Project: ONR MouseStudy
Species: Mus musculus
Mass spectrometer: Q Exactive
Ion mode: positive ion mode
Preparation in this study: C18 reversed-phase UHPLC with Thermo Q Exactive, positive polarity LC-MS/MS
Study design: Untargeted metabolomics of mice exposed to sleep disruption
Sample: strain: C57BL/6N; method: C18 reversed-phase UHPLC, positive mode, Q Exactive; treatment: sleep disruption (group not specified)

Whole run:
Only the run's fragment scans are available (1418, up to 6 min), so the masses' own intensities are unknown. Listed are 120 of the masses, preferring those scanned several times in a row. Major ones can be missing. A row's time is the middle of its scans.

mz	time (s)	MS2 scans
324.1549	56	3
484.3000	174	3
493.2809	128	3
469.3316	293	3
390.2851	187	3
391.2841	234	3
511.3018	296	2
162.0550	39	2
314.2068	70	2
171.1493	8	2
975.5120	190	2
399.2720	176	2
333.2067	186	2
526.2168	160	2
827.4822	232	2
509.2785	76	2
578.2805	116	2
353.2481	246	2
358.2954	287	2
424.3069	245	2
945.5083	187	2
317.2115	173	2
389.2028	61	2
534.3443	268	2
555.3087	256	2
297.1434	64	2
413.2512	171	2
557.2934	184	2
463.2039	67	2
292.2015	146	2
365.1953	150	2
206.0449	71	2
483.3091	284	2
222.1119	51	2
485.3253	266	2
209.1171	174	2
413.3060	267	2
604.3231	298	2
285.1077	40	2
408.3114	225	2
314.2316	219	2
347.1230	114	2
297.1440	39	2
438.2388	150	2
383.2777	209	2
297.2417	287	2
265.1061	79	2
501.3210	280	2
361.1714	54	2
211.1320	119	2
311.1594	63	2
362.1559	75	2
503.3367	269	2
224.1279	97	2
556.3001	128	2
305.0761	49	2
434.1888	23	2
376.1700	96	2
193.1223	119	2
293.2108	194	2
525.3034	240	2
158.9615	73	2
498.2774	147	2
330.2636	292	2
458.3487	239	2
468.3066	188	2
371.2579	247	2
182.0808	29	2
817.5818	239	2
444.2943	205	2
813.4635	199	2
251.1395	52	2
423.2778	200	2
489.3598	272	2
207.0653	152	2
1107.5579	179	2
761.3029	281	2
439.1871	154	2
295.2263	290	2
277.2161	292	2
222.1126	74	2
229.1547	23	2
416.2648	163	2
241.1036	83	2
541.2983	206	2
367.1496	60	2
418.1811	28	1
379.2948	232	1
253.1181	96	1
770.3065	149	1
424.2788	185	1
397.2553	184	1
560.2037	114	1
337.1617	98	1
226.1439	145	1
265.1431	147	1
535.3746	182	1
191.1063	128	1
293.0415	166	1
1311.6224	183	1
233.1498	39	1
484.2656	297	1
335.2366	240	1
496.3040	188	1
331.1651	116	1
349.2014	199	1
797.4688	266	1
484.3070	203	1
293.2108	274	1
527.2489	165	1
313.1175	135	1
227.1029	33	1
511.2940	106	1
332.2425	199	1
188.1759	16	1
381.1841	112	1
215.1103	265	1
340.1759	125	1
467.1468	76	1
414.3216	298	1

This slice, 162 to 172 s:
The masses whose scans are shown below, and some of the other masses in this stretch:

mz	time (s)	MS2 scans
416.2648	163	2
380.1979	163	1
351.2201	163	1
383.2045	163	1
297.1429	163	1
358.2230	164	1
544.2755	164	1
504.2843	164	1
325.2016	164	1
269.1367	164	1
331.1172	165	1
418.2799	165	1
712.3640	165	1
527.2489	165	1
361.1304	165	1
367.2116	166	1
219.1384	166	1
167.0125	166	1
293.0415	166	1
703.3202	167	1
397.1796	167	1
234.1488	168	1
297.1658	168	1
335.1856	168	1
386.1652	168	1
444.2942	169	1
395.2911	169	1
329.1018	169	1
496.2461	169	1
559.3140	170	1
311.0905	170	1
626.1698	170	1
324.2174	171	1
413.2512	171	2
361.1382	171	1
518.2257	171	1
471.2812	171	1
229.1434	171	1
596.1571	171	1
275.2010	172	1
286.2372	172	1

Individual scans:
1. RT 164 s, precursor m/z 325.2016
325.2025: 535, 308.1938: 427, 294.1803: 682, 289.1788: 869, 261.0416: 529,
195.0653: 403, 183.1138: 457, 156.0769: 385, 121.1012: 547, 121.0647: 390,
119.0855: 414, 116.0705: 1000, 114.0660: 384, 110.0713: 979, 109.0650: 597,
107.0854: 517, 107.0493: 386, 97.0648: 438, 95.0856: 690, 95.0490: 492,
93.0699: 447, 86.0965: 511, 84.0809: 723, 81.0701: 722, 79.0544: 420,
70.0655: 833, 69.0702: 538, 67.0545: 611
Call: Small ions: 121.1012 C9H13+, 119.0855 C9H11+, 116.0705 C5H10NO2+, 114.0660 C4H8N3O+, 109.0650 C7H9O+, 107.0854 C8H11+, 95.0856 C7H11+, 93.0699 C7H9+, 86.0965 C5H12N+, 84.0809 C5H10N+, 81.0701 C6H9+, 79.0544 C6H7+, 70.0655 C4H8N+, 69.0702 C5H9+, 67.0545 C5H7+. No formula scored well. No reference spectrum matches.

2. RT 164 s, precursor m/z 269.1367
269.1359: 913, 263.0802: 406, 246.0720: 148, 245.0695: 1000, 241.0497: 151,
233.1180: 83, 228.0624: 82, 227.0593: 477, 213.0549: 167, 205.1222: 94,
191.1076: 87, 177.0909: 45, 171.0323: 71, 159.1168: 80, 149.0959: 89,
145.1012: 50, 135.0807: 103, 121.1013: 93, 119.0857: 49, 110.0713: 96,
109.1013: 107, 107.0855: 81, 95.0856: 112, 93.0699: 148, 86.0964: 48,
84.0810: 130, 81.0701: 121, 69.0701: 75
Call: Small ions: 159.1168 C12H15+, 135.0807 C9H11O+, 121.1013 C9H13+, 109.1013 C8H13+, 107.0855 C8H11+, 95.0856 C7H11+, 93.0699 C7H9+, 84.0810 C5H10N+, 81.0701 C6H9+, 69.0701 C5H9+. No formula scored well. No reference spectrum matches.

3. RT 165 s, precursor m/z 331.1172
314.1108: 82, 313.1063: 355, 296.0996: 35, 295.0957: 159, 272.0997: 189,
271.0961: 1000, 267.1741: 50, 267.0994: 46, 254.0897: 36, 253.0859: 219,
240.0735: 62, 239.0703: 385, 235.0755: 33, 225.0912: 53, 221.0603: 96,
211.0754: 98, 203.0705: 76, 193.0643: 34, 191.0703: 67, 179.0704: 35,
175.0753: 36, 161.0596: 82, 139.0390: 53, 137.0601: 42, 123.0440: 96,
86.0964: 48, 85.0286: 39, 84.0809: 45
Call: C18H19O6+; most likely C18H18O6 as [M+H]+. No structure assigned.
Annotated peaks: 313.1063 C18H17O5+ loss of H2O; 295.0957 C18H15O4+ loss of 2 H2O; 271.0961 C16H15O4+ loss of C2H4O2; 253.0859 C16H13O3+ loss of C2H6O3; 239.0703 C15H11O3+ loss of C3H8O3; 225.0912 C15H13O2+; 221.0603 C15H9O2+; 211.0754 C14H11O2+; 203.0705 C12H11O3+; 191.0703 C11H11O3+; 161.0596 C10H9O2+; 139.0390 C7H7O3+; 137.0601 C8H9O2+; 123.0440 C7H7O2+

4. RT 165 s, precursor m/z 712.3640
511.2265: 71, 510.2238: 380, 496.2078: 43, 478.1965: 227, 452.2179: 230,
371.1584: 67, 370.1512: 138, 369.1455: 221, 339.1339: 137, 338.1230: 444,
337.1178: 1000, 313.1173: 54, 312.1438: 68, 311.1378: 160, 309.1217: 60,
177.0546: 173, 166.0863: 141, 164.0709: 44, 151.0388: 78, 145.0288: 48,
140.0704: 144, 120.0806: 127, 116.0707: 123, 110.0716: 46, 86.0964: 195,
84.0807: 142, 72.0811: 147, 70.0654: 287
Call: Ion formula probably C35H50N7O9+. This ion alone may not settle the call.
Annotated peaks: 510.2238 C27H32N3O7+; 496.2078 C26H30N3O7+; 478.1965 C26H28N3O6+; 452.2179 C25H30N3O5+; 313.1173 C17H17N2O4+; 177.0546 C10H9O3+; 166.0863 C9H12NO2+; 164.0709 C9H10NO2+; 151.0388 C8H7O3+; 145.0288 C9H5O2+; 140.0704 C7H10NO2+; 120.0806 C8H10N+; 116.0707 C5H10NO2+; 110.0716 C5H8N3+; 86.0964 C5H12N+; 84.0807 C5H10N+; 72.0811 C4H10N+; 70.0654 C4H8N+

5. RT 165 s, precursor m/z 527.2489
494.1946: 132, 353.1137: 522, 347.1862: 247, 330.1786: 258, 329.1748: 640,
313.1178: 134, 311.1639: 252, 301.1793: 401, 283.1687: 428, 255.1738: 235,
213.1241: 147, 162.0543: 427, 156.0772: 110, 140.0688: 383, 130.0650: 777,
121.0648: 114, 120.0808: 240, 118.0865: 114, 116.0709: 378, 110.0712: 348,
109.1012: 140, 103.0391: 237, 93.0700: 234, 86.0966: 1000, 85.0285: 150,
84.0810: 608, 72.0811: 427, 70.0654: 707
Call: Precursor loses C6H12O6 to 347.1862. Small ions: 130.0650 C9H8N+, 120.0808 C8H10N+, 118.0865 C5H12NO2+, 116.0709 C5H10NO2+, 110.0712 C5H8N3+, 109.1012 C8H13+, 103.0391 C4H7O3+, 93.0700 C7H9+, 86.0966 C5H12N+, 85.0285 C4H5O2+, 84.0810 C5H10N+, 72.0811 C4H10N+, 70.0654 C4H8N+. No formula scored well. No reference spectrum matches.

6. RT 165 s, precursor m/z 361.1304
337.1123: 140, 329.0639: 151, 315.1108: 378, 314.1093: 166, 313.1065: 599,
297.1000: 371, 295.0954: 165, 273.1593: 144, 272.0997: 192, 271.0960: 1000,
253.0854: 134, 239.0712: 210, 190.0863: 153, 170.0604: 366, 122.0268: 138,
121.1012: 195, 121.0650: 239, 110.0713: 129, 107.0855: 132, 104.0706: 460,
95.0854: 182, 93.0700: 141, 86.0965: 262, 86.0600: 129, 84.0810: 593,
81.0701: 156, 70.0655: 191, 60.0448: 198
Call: Small ions: 121.1012 C9H13+, 121.0650 C8H9O+, 107.0855 C8H11+, 104.0706 C4H10NO2+, 95.0854 C7H11+, 93.0700 C7H9+, 86.0965 C5H12N+, 86.0600 C4H8NO+, 84.0810 C5H10N+, 81.0701 C6H9+, 70.0655 C4H8N+, 60.0448 C2H6NO+. No formula scored well. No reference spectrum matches.

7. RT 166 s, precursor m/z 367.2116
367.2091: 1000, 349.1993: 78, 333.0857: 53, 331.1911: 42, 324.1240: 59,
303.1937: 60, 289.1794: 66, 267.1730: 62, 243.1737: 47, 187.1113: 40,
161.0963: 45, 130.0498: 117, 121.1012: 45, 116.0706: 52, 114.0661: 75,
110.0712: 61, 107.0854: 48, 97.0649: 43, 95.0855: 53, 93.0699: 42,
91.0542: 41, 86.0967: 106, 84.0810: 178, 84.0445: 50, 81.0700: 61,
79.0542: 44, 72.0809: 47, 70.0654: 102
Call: Precursor loses 2 H2O to 331.1911. Small ions: 130.0498 C5H8NO3+, 121.1012 C9H13+, 116.0706 C5H10NO2+, 114.0661 C4H8N3O+, 107.0854 C8H11+, 95.0855 C7H11+, 93.0699 C7H9+, 91.0542 C7H7+, 86.0967 C5H12N+, 84.0810 C5H10N+, 84.0445 C4H6NO+, 81.0700 C6H9+, 79.0542 C6H7+, 72.0809 C4H10N+, 70.0654 C4H8N+. No formula scored well. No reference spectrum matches.

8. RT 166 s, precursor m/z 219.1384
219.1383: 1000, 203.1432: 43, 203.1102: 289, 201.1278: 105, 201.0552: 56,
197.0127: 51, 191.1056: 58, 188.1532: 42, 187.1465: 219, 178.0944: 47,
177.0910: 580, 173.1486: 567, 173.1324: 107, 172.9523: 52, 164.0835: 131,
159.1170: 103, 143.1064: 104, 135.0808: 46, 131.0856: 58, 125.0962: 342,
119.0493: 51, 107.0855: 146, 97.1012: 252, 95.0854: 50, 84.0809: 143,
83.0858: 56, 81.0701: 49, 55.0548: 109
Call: Precursor loses H2O to 201.1278, C3H6 to 177.0910, CH2O2 to 173.1324, C2H4O2 to 159.1170. Small ions: 173.1324 C13H17+, 159.1170 C12H15+, 135.0808 C9H11O+, 131.0856 C10H11+, 107.0855 C8H11+, 97.1012 C7H13+, 95.0854 C7H11+, 84.0809 C5H10N+, 83.0858 C6H11+, 81.0701 C6H9+, 55.0548 C4H7+. No formula scored well. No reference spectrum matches.

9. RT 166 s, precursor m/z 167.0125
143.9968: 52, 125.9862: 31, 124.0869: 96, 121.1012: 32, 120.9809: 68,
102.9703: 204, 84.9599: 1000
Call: Probably not a sample metabolite as such: calcium adduct ion, CaC5H7N2O2+.

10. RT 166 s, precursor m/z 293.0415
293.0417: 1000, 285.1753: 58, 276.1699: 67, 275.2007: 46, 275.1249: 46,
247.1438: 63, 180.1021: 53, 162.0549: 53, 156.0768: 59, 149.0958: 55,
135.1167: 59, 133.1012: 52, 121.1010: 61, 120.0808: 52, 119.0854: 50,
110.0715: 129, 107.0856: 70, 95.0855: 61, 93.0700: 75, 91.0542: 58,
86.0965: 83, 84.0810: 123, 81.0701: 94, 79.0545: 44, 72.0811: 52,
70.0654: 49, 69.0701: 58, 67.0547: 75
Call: Small ions: 107.0856 C8H11+, 95.0855 C7H11+, 93.0700 C7H9+, 91.0542 C7H7+, 86.0965 C5H12N+, 84.0810 C5H10N+, 81.0701 C6H9+, 79.0545 C6H7+, 72.0811 C4H10N+, 70.0654 C4H8N+, 69.0701 C5H9+, 67.0547 C5H7+. No formula scored well. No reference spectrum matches.

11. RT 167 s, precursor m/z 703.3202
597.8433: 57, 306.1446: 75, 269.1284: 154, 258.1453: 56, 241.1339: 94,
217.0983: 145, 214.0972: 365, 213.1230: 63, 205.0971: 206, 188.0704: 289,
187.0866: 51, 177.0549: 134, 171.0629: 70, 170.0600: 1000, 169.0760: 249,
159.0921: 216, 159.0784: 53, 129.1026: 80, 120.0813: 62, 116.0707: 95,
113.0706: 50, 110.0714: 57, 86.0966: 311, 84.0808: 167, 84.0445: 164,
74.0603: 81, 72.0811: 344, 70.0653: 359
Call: Small ions: 159.0921 C10H11N2+, 129.1026 C6H13N2O+, 120.0813 C8H10N+, 116.0707 C5H10NO2+, 113.0706 C5H9N2O+, 86.0966 C5H12N+, 84.0808 C5H10N+, 84.0445 C4H6NO+, 74.0603 C3H8NO+, 72.0811 C4H10N+, 70.0653 C4H8N+. No formula scored well. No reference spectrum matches.

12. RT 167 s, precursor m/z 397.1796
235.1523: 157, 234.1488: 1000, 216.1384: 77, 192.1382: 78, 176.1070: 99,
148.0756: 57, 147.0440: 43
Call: Ion formula probably C19H29N2O5S+.
Annotated peaks: 234.1488 C14H20NO2+; 216.1384 C14H18NO+; 192.1382 C12H18NO+; 176.1070 C11H14NO+; 148.0756 C9H10NO+; 147.0440 C9H7O2+

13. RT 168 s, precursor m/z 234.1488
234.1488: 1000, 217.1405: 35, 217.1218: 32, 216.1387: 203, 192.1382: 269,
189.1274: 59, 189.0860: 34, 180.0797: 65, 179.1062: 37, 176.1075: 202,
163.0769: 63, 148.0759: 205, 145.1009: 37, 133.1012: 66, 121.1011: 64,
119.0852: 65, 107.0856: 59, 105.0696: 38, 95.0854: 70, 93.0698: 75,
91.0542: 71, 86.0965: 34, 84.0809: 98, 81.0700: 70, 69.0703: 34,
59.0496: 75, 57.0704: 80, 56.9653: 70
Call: Ion formula C14H20NO2+; adduct and structure open.
Annotated peaks: 234.1488 C14H20NO2+ precursor; 217.1218 C14H17O2+ loss of NH3; 216.1387 C14H18NO+ loss of H2O; 192.1382 C12H18NO+ loss of C2H2O; 189.1274 C13H17O+ loss of CH3NO; 179.1062 C11H15O2+ loss of C3H5N; 176.1075 C11H14NO+ loss of C3H6O; 148.0759 C9H10NO+ loss of C5H10O; 145.1009 C11H13+ loss of C3H7NO2; 133.1012 C10H13+; 121.1011 C9H13+; 119.0852 C9H11+; 107.0856 C8H11+; 105.0696 C8H9+; 95.0854 C7H11+; 93.0698 C7H9+; 91.0542 C7H7+; 86.0965 C5H12N+; 84.0809 C5H10N+; 81.0700 C6H9+; 69.0703 C5H9+; 59.0496 C3H7O+; 57.0704 C4H9+

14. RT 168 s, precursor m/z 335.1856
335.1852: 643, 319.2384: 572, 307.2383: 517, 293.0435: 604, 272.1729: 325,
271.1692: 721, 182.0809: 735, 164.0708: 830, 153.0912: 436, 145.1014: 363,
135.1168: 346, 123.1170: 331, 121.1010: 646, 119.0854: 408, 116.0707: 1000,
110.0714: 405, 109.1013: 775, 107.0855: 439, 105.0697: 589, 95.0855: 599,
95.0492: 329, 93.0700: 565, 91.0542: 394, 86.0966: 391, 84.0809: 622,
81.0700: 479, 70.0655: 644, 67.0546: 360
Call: Precursor loses CH2O2 + H2O to 271.1692. Small ions: 145.1014 C11H13+, 135.1168 C10H15+, 123.1170 C9H15+, 121.1010 C9H13+, 119.0854 C9H11+, 116.0707 C5H10NO2+, 109.1013 C8H13+, 107.0855 C8H11+, 105.0697 C8H9+, 95.0855 C7H11+, 93.0700 C7H9+, 91.0542 C7H7+, 86.0966 C5H12N+, 84.0809 C5H10N+, 81.0700 C6H9+, 70.0655 C4H8N+, 67.0546 C5H7+. No formula scored well. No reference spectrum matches.

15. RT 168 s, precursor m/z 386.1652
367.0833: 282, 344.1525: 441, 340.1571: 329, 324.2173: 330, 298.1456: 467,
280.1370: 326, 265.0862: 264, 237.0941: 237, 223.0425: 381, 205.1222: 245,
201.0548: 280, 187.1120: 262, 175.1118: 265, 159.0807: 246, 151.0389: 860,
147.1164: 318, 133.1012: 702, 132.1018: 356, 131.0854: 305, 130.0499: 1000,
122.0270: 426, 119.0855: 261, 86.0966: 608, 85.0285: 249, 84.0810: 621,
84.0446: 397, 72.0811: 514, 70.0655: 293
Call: Small ions: 147.1164 C11H15+, 133.1012 C10H13+, 131.0854 C10H11+, 130.0499 C5H8NO3+, 119.0855 C9H11+, 86.0966 C5H12N+, 85.0285 C4H5O2+, 84.0810 C5H10N+, 84.0446 C4H6NO+, 72.0811 C4H10N+, 70.0655 C4H8N+. Formula candidates: C18H28NO6S+ 0.20. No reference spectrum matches.

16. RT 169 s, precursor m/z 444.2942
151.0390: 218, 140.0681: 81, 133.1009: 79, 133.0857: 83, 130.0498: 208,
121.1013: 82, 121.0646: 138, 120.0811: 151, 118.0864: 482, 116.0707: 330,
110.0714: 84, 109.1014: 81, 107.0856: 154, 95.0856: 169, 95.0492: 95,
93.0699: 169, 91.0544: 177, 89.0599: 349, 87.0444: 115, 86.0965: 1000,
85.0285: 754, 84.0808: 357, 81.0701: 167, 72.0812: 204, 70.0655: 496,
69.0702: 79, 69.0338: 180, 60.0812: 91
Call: Formula candidates: C23H42NO7+ 0.67. If C23H42NO7+: fragment formulas: 151.0390 C8H7O3+, 133.1009 C10H13+, 133.0857 C6H13O3+, 121.1013 C9H13+, 121.0646 C8H9O+, 109.1014 C8H13+, 107.0856 C8H11+, 95.0856 C7H11+, 95.0492 C6H7O+, 93.0699 C7H9+, 91.0544 C7H7+, 89.0599 C4H9O2+, 87.0444 C4H7O2+, 85.0285 C4H5O2+, 81.0701 C6H9+, 69.0702 C5H9+, 69.0338 C4H5O+. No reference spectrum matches.

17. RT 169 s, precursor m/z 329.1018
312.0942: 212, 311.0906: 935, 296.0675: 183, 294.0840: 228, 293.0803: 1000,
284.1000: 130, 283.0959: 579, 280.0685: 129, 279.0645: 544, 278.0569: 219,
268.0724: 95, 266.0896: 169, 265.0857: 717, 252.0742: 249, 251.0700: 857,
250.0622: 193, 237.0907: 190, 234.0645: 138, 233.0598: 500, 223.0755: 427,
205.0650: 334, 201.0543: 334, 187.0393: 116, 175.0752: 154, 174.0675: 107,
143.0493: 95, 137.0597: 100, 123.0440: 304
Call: C18H17O6+; most likely C18H16O6 as [M+H]+. No structure assigned.
Candidates for C18H16O6 [M+H]+, with the chance of each: 0.18 COc1cc(C=C2CC(c3ccc(O)c(O)c3)OC2=O)ccc1O; 0.04 COc1c(O)ccc(C=CC(=O)O)c1C=Cc1ccc(O)c(O)c1; 0.78 something else
Annotated peaks: 311.0906 C18H15O5+ loss of H2O; 296.0675 C17H12O5+•; 293.0803 C18H13O4+ loss of 2 H2O; 283.0959 C17H15O4+ loss of CH2O2; 279.0645 C17H11O4+; 278.0569 C17H10O4+•; 265.0857 C17H13O3+ loss of CH2O2 + H2O; 251.0700 C16H11O3+ loss of C2H6O3; 250.0622 C16H10O3+•; 237.0907 C16H13O2+ loss of C2H4O4; 233.0598 C16H9O2+; 223.0755 C15H11O2+; 205.0650 C15H9O+; 201.0543 C12H9O3+; 187.0393 C11H7O3+; 175.0752 C11H11O2+; 174.0675 C11H10O2+•; 143.0493 C10H7O+; 137.0597 C8H9O2+; 123.0440 C7H7O2+

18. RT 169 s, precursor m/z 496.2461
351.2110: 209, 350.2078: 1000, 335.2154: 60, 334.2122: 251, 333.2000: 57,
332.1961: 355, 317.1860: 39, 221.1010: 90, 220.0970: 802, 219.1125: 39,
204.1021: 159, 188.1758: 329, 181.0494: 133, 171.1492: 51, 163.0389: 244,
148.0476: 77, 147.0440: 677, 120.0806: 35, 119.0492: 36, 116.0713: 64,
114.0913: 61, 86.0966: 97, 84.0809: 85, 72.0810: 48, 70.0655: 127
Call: Small ions: 116.0713 C5H10NO2+, 86.0966 C5H12N+, 84.0809 C5H10N+, 70.0655 C4H8N+. No formula scored well. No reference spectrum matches. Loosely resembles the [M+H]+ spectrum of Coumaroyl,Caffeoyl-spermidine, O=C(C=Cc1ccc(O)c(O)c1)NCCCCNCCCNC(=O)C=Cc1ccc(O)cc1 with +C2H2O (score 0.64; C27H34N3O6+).

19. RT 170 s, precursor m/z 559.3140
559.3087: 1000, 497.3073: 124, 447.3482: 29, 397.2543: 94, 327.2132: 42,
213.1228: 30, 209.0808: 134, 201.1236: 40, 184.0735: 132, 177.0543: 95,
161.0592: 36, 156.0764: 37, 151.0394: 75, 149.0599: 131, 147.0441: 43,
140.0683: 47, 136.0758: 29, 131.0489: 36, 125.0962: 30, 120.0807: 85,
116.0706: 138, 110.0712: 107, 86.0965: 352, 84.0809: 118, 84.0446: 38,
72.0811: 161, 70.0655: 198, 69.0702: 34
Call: Small ions: 156.0764 C6H10N3O2+, 120.0807 C8H10N+, 116.0706 C5H10NO2+, 110.0712 C5H8N3+, 86.0965 C5H12N+, 84.0809 C5H10N+, 84.0446 C4H6NO+, 72.0811 C4H10N+, 70.0655 C4H8N+, 69.0702 C5H9+. No formula scored well. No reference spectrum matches.

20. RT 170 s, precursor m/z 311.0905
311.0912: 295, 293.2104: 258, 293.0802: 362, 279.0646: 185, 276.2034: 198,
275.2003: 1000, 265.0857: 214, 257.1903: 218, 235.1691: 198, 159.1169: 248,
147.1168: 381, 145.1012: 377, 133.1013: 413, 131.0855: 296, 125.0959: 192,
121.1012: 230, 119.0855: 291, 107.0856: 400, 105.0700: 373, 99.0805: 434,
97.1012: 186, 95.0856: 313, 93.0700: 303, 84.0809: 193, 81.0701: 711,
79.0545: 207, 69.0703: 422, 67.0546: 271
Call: Precursor loses H2O to 293.0802, CH4O to 279.0646, CH2O2 to 265.0857. Small ions: 159.1169 C12H15+, 145.1012 C11H13+, 133.1013 C10H13+, 131.0855 C10H11+, 121.1012 C9H13+, 119.0855 C9H11+, 107.0856 C8H11+, 105.0700 C8H9+, 97.1012 C7H13+, 95.0856 C7H11+, 93.0700 C7H9+, 84.0809 C5H10N+, 81.0701 C6H9+, 79.0545 C6H7+, 69.0703 C5H9+, 67.0546 C5H7+. No formula scored well. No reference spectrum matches.

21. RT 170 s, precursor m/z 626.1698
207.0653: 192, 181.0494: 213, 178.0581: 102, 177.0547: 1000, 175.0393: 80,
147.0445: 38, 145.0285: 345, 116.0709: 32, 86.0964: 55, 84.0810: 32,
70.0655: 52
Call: C27H32NO16+; most likely C27H28O16 as [M+NH4]+. No structure assigned.
Annotated peaks: 207.0653 C11H11O4+; 181.0494 C9H9O4+; 177.0547 C10H9O3+; 175.0393 C10H7O3+; 145.0285 C9H5O2+

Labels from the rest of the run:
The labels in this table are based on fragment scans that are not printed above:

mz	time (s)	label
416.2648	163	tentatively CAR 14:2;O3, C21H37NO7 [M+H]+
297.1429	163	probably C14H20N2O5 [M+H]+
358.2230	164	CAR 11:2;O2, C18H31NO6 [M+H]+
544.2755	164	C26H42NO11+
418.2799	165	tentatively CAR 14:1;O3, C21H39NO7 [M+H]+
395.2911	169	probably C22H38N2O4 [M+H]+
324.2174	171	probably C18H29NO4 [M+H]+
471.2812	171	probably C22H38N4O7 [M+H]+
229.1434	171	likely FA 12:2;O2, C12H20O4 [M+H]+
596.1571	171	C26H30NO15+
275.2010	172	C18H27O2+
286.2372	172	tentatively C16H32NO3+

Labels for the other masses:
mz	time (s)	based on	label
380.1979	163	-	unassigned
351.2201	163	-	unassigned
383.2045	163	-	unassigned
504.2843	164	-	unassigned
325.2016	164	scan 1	unassigned
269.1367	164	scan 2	unassigned
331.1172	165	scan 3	probably C18H18O6 [M+H]+
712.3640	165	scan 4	tentatively C35H50N7O9+
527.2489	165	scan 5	unassigned
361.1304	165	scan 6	unassigned
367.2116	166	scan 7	unassigned
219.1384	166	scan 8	unassigned
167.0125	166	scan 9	probably a calcium adduct ion
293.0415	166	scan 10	unassigned
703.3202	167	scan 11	unassigned
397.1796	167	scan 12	tentatively C19H29N2O5S+
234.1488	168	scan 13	C14H20NO2+
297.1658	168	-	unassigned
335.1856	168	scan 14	unassigned
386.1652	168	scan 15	unassigned
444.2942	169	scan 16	unassigned
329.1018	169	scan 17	probably C18H16O6 [M+H]+
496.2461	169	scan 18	unassigned
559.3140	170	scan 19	unassigned
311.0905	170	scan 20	unassigned
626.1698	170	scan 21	probably C27H28O16 [M+NH4]+
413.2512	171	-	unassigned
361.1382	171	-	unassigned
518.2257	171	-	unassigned